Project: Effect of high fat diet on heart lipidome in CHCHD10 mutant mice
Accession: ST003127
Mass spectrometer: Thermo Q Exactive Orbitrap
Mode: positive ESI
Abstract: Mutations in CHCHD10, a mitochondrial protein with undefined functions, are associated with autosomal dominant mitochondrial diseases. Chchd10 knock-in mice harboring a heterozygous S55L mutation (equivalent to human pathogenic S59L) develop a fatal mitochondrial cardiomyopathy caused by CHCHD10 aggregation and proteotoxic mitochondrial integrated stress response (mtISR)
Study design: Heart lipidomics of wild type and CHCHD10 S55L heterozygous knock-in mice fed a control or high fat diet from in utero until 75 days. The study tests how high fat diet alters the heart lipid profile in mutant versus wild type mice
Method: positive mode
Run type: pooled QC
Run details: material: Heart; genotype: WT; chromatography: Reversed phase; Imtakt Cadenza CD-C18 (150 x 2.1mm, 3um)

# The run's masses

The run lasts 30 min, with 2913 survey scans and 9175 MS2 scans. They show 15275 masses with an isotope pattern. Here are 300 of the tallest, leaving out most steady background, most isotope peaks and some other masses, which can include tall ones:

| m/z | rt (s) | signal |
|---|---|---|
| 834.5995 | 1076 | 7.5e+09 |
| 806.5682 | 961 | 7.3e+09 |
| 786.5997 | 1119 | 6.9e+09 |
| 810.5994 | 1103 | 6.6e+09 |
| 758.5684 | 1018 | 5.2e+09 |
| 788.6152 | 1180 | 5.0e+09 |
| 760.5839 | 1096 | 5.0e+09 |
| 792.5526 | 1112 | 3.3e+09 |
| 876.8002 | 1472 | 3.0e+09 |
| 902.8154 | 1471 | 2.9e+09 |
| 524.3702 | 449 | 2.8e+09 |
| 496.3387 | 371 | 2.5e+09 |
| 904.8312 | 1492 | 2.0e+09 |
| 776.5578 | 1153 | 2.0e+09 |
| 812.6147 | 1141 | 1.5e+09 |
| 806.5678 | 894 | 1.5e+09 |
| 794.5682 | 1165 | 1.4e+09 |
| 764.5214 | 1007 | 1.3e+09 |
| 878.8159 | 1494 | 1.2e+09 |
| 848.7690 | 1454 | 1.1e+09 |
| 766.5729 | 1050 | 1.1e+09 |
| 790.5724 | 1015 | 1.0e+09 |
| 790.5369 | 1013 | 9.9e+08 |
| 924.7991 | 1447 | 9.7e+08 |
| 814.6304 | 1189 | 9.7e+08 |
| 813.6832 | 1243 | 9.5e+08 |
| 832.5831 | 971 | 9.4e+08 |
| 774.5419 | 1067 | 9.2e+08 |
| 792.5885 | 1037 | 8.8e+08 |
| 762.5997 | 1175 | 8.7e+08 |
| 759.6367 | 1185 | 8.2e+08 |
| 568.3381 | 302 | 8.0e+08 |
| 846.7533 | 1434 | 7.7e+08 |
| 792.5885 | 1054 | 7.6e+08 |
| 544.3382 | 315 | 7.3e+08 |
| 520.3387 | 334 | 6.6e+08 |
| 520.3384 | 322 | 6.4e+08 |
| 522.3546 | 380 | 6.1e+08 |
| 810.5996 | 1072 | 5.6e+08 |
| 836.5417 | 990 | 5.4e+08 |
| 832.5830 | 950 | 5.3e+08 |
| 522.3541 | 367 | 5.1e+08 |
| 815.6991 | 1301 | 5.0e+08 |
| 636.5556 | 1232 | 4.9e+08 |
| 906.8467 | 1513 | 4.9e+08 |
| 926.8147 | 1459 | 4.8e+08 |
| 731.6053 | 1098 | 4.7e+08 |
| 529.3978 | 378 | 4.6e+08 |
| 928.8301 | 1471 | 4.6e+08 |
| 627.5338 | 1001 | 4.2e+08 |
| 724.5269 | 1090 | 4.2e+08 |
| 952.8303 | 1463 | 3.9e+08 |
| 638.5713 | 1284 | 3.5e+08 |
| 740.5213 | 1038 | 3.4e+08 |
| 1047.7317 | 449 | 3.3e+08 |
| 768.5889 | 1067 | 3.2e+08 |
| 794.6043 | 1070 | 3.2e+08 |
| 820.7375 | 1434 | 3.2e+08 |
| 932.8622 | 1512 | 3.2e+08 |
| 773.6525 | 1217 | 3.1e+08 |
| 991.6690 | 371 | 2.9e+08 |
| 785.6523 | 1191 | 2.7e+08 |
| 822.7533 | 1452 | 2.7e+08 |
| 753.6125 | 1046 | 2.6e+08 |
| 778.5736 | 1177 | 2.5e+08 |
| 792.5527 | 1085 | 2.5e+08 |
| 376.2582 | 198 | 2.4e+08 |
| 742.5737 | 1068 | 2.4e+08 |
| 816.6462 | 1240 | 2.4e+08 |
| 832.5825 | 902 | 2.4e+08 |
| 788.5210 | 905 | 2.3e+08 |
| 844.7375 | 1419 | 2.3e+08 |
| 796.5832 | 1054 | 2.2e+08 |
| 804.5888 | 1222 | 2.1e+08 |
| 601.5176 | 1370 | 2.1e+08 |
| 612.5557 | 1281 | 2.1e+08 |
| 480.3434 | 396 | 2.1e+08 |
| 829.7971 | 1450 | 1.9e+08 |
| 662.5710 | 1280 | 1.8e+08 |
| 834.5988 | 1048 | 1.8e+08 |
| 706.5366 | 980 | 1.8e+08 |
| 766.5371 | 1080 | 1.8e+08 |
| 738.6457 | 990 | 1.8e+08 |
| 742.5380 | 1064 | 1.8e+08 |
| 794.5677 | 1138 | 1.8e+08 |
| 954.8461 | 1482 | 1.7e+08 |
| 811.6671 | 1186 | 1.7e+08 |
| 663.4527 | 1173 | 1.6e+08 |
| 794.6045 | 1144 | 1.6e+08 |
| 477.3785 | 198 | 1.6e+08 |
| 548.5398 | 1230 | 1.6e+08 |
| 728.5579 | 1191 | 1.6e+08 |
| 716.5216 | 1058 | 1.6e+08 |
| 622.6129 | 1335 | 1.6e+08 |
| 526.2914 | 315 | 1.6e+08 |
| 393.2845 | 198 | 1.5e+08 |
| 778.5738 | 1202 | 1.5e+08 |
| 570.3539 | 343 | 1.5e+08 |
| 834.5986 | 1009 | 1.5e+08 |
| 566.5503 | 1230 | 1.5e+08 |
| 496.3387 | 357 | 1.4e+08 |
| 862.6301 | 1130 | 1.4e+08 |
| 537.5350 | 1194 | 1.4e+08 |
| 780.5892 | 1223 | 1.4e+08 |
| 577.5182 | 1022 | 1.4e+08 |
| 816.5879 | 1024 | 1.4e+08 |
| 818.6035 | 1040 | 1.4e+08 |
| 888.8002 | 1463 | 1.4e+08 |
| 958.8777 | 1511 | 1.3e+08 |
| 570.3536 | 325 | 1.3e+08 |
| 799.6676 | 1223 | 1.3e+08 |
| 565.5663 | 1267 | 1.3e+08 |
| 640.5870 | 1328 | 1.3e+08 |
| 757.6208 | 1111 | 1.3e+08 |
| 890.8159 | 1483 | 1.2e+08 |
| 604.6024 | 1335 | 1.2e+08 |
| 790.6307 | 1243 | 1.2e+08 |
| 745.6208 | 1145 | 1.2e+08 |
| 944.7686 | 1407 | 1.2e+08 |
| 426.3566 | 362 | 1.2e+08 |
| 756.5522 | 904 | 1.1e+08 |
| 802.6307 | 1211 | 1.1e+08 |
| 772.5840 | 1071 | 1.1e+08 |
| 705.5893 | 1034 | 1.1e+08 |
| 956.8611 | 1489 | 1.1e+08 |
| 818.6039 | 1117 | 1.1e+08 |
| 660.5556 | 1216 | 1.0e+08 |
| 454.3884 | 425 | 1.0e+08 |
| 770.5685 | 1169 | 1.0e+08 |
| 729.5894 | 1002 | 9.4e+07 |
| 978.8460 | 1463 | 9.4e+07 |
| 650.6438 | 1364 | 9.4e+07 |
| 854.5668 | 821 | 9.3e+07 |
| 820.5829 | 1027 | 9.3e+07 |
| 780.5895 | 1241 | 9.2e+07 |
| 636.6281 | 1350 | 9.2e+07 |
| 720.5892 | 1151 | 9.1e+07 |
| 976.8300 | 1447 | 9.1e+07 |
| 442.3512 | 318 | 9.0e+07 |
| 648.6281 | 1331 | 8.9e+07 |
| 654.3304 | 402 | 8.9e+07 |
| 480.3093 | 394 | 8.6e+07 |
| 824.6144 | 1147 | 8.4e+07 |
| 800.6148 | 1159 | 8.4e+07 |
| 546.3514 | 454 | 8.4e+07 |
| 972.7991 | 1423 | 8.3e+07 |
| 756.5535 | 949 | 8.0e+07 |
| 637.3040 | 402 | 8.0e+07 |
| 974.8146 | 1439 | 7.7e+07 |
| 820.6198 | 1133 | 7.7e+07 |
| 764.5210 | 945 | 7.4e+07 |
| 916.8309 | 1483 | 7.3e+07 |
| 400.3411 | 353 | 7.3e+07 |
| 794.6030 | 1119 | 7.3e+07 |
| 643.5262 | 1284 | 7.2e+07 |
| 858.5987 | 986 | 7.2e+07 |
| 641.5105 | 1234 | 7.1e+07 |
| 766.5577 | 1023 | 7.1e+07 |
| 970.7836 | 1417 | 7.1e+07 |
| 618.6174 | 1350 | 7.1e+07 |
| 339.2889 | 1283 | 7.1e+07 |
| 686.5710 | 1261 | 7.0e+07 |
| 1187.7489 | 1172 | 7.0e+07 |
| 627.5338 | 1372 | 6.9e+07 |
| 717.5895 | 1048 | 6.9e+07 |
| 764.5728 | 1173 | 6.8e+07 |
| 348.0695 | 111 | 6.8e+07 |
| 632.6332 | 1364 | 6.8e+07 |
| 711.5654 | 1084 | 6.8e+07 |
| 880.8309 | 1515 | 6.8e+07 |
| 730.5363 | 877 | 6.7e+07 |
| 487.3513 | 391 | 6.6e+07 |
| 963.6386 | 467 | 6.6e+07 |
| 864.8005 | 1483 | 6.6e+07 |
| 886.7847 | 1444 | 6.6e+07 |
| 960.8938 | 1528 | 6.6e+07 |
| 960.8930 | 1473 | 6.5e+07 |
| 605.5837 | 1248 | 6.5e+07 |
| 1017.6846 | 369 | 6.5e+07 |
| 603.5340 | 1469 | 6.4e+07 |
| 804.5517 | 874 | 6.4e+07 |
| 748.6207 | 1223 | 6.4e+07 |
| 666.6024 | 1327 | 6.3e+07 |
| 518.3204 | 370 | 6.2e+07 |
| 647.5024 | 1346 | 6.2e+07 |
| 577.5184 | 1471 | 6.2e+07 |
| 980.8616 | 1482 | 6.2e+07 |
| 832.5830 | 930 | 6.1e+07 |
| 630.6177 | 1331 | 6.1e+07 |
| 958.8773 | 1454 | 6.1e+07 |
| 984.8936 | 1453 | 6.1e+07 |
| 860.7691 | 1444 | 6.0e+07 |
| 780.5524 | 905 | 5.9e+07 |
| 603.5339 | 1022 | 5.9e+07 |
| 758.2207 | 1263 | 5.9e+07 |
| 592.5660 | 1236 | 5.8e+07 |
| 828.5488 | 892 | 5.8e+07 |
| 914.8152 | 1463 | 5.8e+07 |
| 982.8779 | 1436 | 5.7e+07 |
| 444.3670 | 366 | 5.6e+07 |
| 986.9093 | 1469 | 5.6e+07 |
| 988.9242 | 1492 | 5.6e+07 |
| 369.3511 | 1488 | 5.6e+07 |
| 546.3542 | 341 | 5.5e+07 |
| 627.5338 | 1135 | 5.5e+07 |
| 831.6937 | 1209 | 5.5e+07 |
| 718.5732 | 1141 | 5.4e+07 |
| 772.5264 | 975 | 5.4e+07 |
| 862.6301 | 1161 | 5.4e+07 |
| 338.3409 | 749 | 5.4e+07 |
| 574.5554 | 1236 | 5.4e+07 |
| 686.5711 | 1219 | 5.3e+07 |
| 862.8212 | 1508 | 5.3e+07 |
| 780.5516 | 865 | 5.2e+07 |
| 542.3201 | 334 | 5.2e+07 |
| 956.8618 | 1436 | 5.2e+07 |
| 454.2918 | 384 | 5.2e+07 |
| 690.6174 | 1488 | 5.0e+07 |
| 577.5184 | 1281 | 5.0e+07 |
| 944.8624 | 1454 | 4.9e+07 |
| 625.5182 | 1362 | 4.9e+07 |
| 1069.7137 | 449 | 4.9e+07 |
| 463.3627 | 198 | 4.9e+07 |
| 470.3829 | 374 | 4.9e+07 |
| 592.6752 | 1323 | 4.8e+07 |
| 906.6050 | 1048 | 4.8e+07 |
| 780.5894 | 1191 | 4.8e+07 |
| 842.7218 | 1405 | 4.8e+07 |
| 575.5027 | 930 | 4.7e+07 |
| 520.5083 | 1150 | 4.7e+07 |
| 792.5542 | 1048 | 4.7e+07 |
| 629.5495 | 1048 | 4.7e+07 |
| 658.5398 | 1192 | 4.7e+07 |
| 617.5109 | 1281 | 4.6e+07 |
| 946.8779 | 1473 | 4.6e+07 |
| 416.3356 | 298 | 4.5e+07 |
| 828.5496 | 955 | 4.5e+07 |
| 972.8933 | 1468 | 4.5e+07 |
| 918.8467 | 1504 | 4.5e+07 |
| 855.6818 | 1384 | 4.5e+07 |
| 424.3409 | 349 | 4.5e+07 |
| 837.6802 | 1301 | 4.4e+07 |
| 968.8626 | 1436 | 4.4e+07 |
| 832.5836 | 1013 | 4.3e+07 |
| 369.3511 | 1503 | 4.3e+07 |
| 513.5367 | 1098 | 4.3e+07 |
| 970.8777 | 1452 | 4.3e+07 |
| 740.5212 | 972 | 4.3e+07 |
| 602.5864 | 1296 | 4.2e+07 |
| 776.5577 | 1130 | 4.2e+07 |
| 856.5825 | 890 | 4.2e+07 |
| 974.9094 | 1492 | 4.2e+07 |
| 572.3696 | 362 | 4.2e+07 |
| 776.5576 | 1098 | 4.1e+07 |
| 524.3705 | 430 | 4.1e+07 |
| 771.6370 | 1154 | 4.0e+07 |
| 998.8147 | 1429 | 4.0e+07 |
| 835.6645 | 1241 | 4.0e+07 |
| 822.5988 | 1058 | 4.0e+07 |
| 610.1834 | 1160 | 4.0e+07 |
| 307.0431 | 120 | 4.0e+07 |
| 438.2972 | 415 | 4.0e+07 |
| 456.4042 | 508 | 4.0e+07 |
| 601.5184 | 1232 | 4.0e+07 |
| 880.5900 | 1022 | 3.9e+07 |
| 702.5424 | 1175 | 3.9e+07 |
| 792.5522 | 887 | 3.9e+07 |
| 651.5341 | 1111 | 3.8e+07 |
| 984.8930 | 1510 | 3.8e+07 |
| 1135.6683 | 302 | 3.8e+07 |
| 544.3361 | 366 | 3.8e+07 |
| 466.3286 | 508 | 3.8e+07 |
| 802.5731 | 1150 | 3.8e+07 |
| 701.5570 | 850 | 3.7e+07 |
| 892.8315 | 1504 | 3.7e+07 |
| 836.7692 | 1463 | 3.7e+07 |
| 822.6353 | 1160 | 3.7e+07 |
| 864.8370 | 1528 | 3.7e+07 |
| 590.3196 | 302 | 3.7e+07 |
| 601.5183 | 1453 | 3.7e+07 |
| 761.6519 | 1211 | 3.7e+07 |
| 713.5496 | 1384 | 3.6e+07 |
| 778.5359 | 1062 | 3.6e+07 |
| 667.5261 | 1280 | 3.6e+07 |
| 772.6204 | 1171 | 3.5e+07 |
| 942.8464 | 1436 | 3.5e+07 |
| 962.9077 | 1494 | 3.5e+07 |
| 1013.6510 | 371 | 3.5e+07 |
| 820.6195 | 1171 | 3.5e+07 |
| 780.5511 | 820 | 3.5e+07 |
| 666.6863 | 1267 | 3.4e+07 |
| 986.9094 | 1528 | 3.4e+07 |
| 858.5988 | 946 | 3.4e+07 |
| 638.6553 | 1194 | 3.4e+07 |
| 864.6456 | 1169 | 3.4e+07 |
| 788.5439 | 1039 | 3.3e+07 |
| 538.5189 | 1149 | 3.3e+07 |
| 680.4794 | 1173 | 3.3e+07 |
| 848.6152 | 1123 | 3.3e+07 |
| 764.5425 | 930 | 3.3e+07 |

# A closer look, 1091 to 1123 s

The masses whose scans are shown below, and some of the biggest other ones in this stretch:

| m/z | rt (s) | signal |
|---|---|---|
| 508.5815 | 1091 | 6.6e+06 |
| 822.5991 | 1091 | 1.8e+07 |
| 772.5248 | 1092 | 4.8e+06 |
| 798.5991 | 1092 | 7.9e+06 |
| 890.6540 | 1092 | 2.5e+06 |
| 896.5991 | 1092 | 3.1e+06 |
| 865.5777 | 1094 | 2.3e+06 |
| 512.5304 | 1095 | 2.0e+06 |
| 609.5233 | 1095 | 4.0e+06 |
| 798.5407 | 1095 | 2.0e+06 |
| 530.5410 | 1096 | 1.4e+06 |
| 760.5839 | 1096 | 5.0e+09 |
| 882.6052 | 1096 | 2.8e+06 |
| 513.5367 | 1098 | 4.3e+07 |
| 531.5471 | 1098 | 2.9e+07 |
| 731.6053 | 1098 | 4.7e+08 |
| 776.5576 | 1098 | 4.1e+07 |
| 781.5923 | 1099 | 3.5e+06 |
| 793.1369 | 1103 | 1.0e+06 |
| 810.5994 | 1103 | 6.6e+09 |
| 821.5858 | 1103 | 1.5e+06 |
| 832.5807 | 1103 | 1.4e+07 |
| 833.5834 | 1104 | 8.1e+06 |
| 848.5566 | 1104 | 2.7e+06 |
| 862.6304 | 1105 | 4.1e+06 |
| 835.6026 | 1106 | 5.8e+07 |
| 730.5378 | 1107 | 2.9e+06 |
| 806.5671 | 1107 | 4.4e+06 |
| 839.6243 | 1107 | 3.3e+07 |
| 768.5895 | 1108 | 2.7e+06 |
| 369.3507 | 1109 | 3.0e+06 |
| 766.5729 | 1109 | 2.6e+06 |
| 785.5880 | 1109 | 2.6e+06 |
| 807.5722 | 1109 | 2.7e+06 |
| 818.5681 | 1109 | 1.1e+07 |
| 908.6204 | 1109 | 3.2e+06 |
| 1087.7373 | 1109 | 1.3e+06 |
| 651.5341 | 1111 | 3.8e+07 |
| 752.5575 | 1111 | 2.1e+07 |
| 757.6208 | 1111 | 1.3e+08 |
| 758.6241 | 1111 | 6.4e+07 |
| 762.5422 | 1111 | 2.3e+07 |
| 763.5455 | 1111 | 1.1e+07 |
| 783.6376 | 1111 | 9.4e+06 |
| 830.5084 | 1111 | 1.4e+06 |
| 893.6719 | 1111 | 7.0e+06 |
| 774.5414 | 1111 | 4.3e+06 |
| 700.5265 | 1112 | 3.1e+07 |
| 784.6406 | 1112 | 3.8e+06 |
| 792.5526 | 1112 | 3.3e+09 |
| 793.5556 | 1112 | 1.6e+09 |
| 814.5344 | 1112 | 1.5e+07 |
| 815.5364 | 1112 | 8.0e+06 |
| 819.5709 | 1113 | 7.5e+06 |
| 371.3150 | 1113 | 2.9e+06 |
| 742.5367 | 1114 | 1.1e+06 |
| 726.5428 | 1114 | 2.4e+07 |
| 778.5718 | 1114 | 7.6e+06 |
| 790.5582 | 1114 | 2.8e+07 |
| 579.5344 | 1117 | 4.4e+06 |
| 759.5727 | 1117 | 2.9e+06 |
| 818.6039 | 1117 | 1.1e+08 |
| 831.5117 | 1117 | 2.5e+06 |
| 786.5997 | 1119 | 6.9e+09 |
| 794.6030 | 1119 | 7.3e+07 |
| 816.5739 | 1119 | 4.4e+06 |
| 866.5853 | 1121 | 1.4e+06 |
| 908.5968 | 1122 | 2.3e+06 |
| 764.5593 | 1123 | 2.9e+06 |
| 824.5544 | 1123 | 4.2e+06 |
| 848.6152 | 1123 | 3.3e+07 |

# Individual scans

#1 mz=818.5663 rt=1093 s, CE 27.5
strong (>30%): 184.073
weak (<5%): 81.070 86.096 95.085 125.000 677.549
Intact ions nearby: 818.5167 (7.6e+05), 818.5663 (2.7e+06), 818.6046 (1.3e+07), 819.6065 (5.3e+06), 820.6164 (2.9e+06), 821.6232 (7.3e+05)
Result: Ion C47H81NO8P+, likely [M+H]+ of C47H80NO8P; structure open. Confidence 0.94.
Peak formulas, by exact mass:
86.096: C5H12N+

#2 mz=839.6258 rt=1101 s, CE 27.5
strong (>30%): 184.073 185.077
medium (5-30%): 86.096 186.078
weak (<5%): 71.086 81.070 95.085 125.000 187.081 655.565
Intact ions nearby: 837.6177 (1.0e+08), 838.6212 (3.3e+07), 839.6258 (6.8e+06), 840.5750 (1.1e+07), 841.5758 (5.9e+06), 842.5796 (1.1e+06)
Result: Tentative composition C47H88N2O8P+. This ion alone may not settle the call. Confidence 0.78.
Peak formulas, by exact mass:
86.096: C5H12N+
655.565: C43H75O4+

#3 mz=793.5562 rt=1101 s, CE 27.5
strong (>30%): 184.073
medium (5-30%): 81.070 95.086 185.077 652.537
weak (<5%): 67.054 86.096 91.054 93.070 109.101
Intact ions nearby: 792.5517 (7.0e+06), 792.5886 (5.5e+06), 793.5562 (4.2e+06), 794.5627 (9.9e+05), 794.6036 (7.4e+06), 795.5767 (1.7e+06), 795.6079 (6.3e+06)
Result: Tentative composition C45H79NO8P+. Confidence 0.83. Class: Glycerophospholipids. The selected precursor is its M+1 isotope peak.

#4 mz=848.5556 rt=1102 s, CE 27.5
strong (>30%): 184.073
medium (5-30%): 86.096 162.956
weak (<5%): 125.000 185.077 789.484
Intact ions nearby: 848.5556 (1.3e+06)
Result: Likely the lipid PC 38:4 (C46H84NO8P, [M+K]+). This ion alone may not settle the call. Confidence 0.81.
Peak formulas, by exact mass:
86.096: C5H12N+
162.956: C2H5KO4P+

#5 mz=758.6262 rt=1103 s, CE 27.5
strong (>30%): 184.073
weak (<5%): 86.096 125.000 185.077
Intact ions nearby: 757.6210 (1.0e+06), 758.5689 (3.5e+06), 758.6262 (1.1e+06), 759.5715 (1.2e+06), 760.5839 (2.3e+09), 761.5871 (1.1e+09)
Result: Lipid SM 38:2;O2 (C43H85N2O6P, [M+H]+); chains and positions are not fixed. The selected precursor is its M+1 isotope peak. Confidence 0.92. The spectrum may be mixed.

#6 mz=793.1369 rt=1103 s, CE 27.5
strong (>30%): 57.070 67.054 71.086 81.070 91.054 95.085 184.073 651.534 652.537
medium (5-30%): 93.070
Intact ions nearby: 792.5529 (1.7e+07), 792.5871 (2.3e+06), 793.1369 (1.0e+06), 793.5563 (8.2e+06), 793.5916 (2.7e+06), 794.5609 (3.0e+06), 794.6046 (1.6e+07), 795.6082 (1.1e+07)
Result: Small ions: 95.085 C7H11+, 93.070 C7H9+, 91.054 C7H7+, 81.070 C6H9+, 71.086 C5H11+, 67.054 C5H7+, 57.070 C4H9+. Commonly read as 91.054 (benzyl or tropylium), though other structures fit. The spectrum may be mixed.

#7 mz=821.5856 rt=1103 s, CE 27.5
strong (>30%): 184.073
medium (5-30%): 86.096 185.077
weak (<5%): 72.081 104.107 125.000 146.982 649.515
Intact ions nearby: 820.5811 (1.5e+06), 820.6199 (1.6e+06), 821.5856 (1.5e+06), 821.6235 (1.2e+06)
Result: Tentative composition C47H83NO8P+.

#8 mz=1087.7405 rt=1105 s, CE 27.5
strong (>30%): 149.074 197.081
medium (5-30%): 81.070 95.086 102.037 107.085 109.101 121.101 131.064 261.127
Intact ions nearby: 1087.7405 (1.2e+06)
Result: Small ions: 121.101 C9H13+, 109.101 C8H13+, 107.085 C8H11+, 95.086 C7H11+, 81.070 C6H9+.

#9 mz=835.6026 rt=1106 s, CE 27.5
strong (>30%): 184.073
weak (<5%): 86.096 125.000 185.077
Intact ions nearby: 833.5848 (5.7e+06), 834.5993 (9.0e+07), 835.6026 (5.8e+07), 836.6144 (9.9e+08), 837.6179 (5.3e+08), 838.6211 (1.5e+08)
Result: Likely the lipid PC 40:6 (C48H84NO8P, [M+H]+). The selected precursor is its M+1 isotope peak. Confidence 0.90.

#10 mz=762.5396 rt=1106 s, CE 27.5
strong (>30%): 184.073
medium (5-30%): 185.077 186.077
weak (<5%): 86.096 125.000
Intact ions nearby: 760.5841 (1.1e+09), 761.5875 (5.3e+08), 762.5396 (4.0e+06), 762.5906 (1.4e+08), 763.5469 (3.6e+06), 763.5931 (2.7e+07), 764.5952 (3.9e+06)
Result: Tentative composition C44H77NO7P+. Confidence 0.78. Class: Glycerophospholipids. The spectrum may be mixed.
Peak formulas, by exact mass:
86.096: C5H12N+

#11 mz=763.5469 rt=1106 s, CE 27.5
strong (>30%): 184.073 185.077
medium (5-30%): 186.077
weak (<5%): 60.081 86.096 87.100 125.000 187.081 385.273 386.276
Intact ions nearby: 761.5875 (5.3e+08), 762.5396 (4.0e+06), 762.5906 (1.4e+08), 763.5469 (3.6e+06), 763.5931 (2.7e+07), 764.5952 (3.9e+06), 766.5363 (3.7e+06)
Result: Tentative composition C44H77NO7P+. Confidence 0.76. Class: Glycerophospholipids. The selected precursor is its M+1 isotope peak. The spectrum may be mixed.

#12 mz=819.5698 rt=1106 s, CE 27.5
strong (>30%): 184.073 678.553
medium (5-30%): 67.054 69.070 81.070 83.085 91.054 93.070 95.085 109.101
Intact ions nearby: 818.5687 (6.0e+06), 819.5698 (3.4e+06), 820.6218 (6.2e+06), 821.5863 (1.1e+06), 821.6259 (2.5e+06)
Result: Tentative composition C47H81NO8P+. The selected precursor is its M+1 isotope peak. Confidence 0.77.

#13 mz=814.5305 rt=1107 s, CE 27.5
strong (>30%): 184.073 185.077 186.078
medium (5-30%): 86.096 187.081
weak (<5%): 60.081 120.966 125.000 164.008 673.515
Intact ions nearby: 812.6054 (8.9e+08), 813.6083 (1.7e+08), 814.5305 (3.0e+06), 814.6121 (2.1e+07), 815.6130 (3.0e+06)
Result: Tentative composition C45H78NNaO8P+. Confidence 0.78. The spectrum may be mixed.
Peak formulas, by exact mass:
86.096: C5H12N+

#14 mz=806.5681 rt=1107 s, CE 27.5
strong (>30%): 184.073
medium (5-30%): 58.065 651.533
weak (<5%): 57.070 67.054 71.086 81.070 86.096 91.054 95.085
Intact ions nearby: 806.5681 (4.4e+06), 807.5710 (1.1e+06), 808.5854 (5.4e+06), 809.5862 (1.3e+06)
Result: Lipid PC 38:6 (C46H80NO8P, [M+H]+); chains and positions are not fixed. Confidence 0.92.
Peak formulas, by exact mass:
58.065: C3H8N+
86.096: C5H12N+

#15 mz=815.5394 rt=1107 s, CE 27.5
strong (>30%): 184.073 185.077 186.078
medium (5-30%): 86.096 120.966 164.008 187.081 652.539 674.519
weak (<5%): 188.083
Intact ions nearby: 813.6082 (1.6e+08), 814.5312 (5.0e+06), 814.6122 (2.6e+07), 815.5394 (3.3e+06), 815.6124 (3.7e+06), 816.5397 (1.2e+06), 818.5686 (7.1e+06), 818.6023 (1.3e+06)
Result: Tentative composition C45H78NNaO8P+. The selected precursor is its M+1 isotope peak. Confidence 0.76. The spectrum may be mixed.

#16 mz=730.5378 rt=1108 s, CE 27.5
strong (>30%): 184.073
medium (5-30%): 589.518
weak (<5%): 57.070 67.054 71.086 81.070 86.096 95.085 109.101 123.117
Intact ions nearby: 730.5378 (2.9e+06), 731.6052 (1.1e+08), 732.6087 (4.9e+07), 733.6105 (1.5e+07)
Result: Ion formula C40H77NO8P+; adduct and structure open. Confidence 0.99. Class: Glycerophospholipids.
Peak formulas, by exact mass:
95.085: C7H11+
589.518: C38H69O4+

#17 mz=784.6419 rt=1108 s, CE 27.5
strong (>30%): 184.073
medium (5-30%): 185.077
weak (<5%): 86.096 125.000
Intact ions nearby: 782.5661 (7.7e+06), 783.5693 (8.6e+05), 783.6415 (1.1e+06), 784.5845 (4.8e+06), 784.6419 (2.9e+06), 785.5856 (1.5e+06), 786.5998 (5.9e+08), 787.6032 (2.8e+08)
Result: Tentatively the lipid SM 40:3;O2 (C45H87N2O6P, [M+H]+). The selected precursor is its M+1 isotope peak. Confidence 0.61. The spectrum may be mixed.

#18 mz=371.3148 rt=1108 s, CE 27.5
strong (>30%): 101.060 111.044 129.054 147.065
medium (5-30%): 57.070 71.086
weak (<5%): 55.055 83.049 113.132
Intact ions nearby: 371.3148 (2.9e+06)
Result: Neutral formula C22H42O4 ([M+H]+); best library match Di(2-ethylhexyl) adipate, SMILES CCCCC(CC)COC(=O)CCCCC(=O)OCC(CC)CCCC. (Fatty Acyls).
Peak formulas, by exact mass:
55.055: C4H7+
57.070: C4H9+ from *CCCC
71.086: C5H11+
101.060: C5H9O2+
111.044: C6H7O2+
129.054: C6H9O3+
147.065: C6H11O4+

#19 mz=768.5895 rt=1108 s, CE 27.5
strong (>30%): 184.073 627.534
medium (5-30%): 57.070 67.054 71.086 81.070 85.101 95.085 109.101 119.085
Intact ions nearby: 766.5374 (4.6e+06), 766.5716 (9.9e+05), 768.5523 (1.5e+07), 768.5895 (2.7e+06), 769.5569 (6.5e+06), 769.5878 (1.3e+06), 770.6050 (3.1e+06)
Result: Tentative composition C44H83NO7P+. Confidence 0.83. Class: Glycerophospholipids. This scan alone may not settle the call. The spectrum may be mixed.
Peak formulas, by exact mass:
57.070: C4H9+
67.054: C5H7+
71.086: C5H11+
81.070: C6H9+
85.101: C6H13+
95.085: C7H11+
109.101: C8H13+
119.085: C9H11+
627.534: C41H71O4+

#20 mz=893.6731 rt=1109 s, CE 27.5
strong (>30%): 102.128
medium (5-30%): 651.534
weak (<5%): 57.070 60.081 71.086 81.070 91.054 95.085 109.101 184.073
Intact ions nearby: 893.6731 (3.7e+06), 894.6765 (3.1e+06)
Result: Tentative composition C51H94N2O8P+.
Peak formulas, by exact mass:
95.085: C7H11+
102.128: C6H16N+

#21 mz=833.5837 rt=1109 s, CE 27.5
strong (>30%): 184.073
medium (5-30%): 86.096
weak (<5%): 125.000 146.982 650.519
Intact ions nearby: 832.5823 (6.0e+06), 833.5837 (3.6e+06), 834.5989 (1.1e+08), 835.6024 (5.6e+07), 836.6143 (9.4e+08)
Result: Ion formula C46H84NNaO8P+; adduct and structure open. The selected precursor is its M+1 isotope peak. Confidence 0.94.

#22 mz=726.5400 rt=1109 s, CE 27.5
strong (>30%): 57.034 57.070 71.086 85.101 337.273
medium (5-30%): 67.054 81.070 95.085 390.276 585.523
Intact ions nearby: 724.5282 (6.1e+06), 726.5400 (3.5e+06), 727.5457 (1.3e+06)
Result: Likely the lipid PE O-36:4 (C41H76NO7P, [M+H]+). Confidence 0.85.
Peak formulas, by exact mass:
57.034: C3H5O+
57.070: C4H9+
67.054: C5H7+
71.086: C5H11+
81.070: C6H9+
85.101: C6H13+
95.085: C7H11+
337.273: C21H37O3+
390.276: C20H41NO4P+
585.523: C39H69O3+

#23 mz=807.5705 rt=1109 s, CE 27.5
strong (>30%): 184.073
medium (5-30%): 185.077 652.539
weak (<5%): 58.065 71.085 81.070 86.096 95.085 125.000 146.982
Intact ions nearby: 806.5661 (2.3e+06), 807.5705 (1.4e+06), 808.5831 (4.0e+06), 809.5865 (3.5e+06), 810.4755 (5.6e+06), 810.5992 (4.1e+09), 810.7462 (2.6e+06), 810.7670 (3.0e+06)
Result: Likely the lipid PC 38:6 (C46H80NO8P, [M+H]+). The selected precursor is its M+1 isotope peak. Confidence 0.88.

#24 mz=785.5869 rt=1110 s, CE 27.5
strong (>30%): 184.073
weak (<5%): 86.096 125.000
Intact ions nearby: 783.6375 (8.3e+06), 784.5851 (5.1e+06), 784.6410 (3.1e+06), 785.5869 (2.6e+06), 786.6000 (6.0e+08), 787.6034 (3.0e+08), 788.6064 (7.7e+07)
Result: Likely the lipid PC 36:3 (C44H82NO8P, [M+H]+). The selected precursor is its M+1 isotope peak. Confidence 0.85.

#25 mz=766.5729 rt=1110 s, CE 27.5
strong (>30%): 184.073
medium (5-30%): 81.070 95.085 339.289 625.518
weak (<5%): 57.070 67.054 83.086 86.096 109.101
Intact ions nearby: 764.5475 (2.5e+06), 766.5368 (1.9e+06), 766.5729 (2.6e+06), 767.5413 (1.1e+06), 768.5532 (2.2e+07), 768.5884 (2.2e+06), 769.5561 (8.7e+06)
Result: [M+H]+ of PC O-36:5, C44H80NO7P (rule-based lipid annotation).
Peak formulas, by exact mass:
57.070: C4H9+
67.054: C5H7+
81.070: C6H9+
83.086: C6H11+
95.085: C7H11+
109.101: C8H13+
339.289: C21H39O3+

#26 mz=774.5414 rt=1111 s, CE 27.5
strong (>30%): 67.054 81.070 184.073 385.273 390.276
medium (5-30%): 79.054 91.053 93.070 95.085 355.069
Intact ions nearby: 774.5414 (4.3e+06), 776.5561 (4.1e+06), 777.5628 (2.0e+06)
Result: Ion formula C45H77NO7P+; adduct and structure open. Confidence 0.99.
Peak formulas, by exact mass:
67.054: C5H7+
79.054: C6H7+
81.070: C6H9+
91.053: C7H7+
93.070: C7H9+
95.085: C7H11+
385.273: C25H37O3+
390.276: C20H41NO4P+

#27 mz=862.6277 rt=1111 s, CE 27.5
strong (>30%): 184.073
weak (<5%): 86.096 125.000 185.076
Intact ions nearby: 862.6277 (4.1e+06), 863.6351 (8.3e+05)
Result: Ion C50H89NO8P+, likely [M+H]+ of C50H88NO8P; structure open. Confidence 0.93. Class: Glycerophospholipids.

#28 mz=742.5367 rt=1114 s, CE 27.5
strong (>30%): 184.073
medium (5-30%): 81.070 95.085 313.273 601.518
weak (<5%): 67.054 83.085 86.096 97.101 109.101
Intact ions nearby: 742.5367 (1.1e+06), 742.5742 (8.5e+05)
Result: Ion formula C41H77NO8P+; adduct and structure open. Confidence 1.00. Class: Glycerophospholipids.
Peak formulas, by exact mass:
81.070: C6H9+
95.085: C7H11+
109.101: C8H13+
313.273: C19H37O3+
601.518: C39H69O4+

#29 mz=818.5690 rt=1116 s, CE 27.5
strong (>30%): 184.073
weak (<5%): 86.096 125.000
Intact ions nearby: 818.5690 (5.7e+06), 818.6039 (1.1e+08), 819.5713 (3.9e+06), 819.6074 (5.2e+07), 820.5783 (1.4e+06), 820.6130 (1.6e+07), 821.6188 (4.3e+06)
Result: Ion C47H81NO8P+, likely [M+H]+ of C47H80NO8P; structure open. Confidence 0.94.
Peak formulas, by exact mass:
86.096: C5H12N+

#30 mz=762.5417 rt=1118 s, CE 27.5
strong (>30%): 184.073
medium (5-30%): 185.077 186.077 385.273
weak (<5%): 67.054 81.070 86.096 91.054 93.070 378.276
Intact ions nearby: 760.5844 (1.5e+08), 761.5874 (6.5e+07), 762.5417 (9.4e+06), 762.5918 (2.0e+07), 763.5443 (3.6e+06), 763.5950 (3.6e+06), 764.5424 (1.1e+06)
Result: Tentative composition C44H77NO7P+. Confidence 0.78. Class: Glycerophospholipids. The spectrum may be mixed.
Peak formulas, by exact mass:
385.273: C25H37O3+

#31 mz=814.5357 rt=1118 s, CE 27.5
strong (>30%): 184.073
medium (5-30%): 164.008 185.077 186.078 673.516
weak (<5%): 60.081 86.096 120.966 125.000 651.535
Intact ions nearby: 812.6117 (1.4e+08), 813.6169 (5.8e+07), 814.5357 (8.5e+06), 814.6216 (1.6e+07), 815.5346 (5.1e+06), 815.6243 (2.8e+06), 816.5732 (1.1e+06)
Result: Tentative composition C45H78NNaO8P+. Confidence 0.78. Class: Glycerophospholipids. The spectrum may be mixed.
Peak formulas, by exact mass:
86.096: C5H12N+
164.008: C2H8NNaO4P+

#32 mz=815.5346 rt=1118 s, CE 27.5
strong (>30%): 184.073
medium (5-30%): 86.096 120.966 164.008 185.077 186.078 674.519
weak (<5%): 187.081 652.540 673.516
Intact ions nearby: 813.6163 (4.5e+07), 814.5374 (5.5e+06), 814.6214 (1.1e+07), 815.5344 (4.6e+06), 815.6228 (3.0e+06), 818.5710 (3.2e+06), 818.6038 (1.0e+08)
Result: Tentative composition C45H78NNaO8P+. The selected precursor is its M+1 isotope peak. Confidence 0.71.

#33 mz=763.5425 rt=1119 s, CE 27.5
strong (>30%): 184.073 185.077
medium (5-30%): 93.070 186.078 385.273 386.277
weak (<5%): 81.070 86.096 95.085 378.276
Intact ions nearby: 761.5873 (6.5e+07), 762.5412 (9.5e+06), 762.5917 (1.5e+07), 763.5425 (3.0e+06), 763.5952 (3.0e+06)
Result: Tentative composition C44H77NO7P+. The selected precursor is its M+1 isotope peak. Confidence 0.63. The spectrum may be mixed.

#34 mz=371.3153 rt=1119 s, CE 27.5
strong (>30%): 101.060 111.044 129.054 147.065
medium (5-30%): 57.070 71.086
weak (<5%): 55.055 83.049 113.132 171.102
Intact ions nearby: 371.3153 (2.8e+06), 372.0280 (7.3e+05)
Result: Putatively Di(2-ethylhexyl) adipate (C22H42O4, [M+H]+): CCCCC(CC)COC(=O)CCCCC(=O)OCC(CC)CCCC.
Peak formulas, by exact mass:
55.055: C4H7+
57.070: C4H9+ from *CCCC
71.086: C5H11+
101.060: C5H9O2+
111.044: C6H7O2+
129.054: C6H9O3+
147.065: C6H11O4+

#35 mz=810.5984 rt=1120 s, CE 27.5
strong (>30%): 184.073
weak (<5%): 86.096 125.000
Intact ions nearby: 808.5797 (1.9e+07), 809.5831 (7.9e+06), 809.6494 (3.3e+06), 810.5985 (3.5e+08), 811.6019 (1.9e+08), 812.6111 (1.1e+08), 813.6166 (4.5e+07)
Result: This mass peaks at the same time as that of scan 4, and the two masses fit one molecule, C46H84NO8P, as [M+K]+ there and [M+H]+ here. That would make the ion C46H85NO8P+.
Peak formulas, by exact mass:
86.096: C5H12N+

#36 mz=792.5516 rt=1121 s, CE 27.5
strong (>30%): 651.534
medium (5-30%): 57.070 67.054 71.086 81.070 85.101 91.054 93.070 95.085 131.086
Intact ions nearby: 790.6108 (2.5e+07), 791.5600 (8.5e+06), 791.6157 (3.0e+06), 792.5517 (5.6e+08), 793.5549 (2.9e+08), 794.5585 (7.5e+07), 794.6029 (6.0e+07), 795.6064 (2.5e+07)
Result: This mass peaks at the same time as that of scan 13, and together they fit one molecule, C45H78NO8P, as [M+Na]+ there and [M+H]+ here. Lipid: PE 40:6 (C45H78NO8P, [M+H]+).
Peak formulas, by exact mass:
57.070: C4H9+
67.054: C5H7+
71.086: C5H11+
81.070: C6H9+
85.101: C6H13+
91.054: C7H7+
93.070: C7H9+
95.085: C7H11+
131.086: C10H11+
651.534: C43H71O4+

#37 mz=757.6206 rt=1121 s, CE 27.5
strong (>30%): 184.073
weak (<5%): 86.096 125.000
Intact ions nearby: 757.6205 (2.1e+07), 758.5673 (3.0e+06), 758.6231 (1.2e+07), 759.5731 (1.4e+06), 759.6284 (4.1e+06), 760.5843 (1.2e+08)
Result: Lipid SM 38:2;O2 (C43H85N2O6P, [M+H]+); chains and positions are not fixed. Confidence 0.95.

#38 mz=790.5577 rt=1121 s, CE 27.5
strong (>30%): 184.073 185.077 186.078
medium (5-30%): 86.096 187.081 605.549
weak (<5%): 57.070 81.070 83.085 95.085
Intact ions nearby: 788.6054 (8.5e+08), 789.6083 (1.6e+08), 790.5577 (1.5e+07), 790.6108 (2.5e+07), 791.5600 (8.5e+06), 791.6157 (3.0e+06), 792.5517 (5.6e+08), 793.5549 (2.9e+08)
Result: Ion C42H81NO10P+, likely [M+H]+ of C42H80NO10P; structure open. Confidence 0.89. Class: Glycerophospholipids. The spectrum may be mixed.
Peak formulas, by exact mass:
86.096: C5H12N+
95.085: C7H11+
605.549: C39H73O4+

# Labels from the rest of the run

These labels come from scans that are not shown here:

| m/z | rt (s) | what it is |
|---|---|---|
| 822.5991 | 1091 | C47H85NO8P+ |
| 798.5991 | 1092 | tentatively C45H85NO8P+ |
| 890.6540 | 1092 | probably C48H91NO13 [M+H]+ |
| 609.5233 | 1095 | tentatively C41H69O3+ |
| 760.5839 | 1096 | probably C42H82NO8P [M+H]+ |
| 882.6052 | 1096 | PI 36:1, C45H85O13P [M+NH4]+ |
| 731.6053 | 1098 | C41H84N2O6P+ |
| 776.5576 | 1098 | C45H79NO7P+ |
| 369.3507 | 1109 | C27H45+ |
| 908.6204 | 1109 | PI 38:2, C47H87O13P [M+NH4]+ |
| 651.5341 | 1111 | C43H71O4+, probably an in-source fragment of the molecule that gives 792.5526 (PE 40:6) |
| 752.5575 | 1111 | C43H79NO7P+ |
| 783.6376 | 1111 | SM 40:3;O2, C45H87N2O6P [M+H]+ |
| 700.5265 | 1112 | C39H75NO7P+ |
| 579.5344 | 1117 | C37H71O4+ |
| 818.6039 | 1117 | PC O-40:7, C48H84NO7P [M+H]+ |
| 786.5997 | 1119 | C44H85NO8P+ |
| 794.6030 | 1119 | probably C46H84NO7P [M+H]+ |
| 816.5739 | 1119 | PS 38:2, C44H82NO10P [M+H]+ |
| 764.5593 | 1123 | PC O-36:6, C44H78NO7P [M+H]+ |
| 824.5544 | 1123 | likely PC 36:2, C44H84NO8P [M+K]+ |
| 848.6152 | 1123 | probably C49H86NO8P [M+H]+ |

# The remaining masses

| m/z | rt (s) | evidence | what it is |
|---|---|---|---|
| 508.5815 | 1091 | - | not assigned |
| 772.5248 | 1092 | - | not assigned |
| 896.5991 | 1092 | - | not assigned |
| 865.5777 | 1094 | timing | probably [M+H]+ of the molecule that gives 882.6052 (PI 36:1) |
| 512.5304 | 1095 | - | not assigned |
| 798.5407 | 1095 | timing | probably [M+K]+ of the molecule that gives 760.5839 (C42H82NO8P) |
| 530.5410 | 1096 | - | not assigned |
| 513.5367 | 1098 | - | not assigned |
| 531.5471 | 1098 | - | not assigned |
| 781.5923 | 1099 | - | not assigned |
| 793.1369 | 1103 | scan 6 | not assigned |
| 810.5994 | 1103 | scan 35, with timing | probably [M+H]+ of the molecule that gives 848.5566 (likely PC 38:4) |
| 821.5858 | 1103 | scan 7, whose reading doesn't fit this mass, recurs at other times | not assigned (perhaps background, or a peak's tail) |
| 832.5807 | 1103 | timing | probably [M+Na]+ of the molecule that gives 848.5566 (likely PC 38:4) |
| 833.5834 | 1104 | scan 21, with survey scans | probably an isotope peak of 832.5807 |
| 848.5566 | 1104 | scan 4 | likely PC 38:4, C46H84NO8P [M+K]+ |
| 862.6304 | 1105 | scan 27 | probably C50H88NO8P [M+H]+ |
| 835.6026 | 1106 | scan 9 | perhaps an isotope peak of C48H85NO8P+ |
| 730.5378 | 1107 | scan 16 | C40H77NO8P+ |
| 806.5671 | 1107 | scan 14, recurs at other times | PC 38:6, C46H80NO8P [M+H]+ (perhaps background, or a peak's tail) |
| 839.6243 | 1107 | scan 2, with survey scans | probably an isotope peak of 836.6143, and not the ion that its scan alone suggests |
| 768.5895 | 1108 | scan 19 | tentatively C44H83NO7P+ (the spectrum may be mixed) |
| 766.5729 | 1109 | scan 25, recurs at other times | PC O-36:5, C44H80NO7P [M+H]+ (perhaps background, or a peak's tail) |
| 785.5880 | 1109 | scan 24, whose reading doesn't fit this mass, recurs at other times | not assigned (perhaps background, or a peak's tail) |
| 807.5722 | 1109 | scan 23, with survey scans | probably an isotope peak of 806.5671 |
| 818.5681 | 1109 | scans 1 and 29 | probably C47H80NO8P [M+H]+ |
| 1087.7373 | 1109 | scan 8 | not assigned |
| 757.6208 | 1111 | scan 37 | SM 38:2;O2, C43H85N2O6P [M+H]+ |
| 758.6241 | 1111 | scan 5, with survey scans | probably an isotope peak of 757.6208 |
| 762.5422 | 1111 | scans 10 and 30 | tentatively C44H77NO7P+ (the spectrum may be mixed) |
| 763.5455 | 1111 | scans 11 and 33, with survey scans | probably an isotope peak of 762.5422 |
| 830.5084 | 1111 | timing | probably [M+K]+ of the molecule that gives 792.5526 (PE 40:6) |
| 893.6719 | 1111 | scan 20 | tentatively C51H94N2O8P+ |
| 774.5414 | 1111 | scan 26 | C45H77NO7P+ |
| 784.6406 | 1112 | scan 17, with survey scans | probably an isotope peak of 783.6376 |
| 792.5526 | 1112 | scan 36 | PE 40:6, C45H78NO8P [M+H]+ |
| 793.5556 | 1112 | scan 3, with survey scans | probably an isotope peak of 792.5526 |
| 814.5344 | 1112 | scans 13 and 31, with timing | probably [M+Na]+ of the molecule that gives 792.5526 (PE 40:6) |
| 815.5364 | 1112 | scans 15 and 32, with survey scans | probably an isotope peak of 814.5344 |
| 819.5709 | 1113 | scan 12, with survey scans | probably an isotope peak of 818.5681 |
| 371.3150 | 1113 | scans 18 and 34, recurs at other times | putatively Di(2-ethylhexyl) adipate, C22H42O4 [M+H]+, usually a lab contaminant (perhaps background, or a peak's tail) |
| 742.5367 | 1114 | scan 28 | C41H77NO8P+ |
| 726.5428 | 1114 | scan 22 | likely PE O-36:4, C41H76NO7P [M+H]+ |
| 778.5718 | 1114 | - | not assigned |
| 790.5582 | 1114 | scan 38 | probably C42H80NO10P [M+H]+ (the spectrum may be mixed) |
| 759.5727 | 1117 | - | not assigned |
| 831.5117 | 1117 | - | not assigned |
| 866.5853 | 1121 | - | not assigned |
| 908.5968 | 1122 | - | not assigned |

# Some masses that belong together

- At 1096 s, 2 masses probably come from one molecule, PI 36:1 (C45H85O13P): 882.6052 [M+NH4]+ and 865.5777 [M+H]+.
- At 1096 s, 2 masses probably come from one molecule, C42H82NO8P: 760.5839 [M+H]+ and 798.5407 [M+K]+.
- At 1104 s, 3 masses probably come from one molecule, likely PC 38:4 (C46H84NO8P): 848.5566 [M+K]+, 810.5994 [M+H]+ and 832.5807 [M+Na]+.
- At 1112 s, 4 masses probably come from one molecule, PE 40:6 (C45H78NO8P): 792.5526 [M+H]+, 814.5344 [M+Na]+, 830.5084 [M+K]+ and 651.5341 fragment.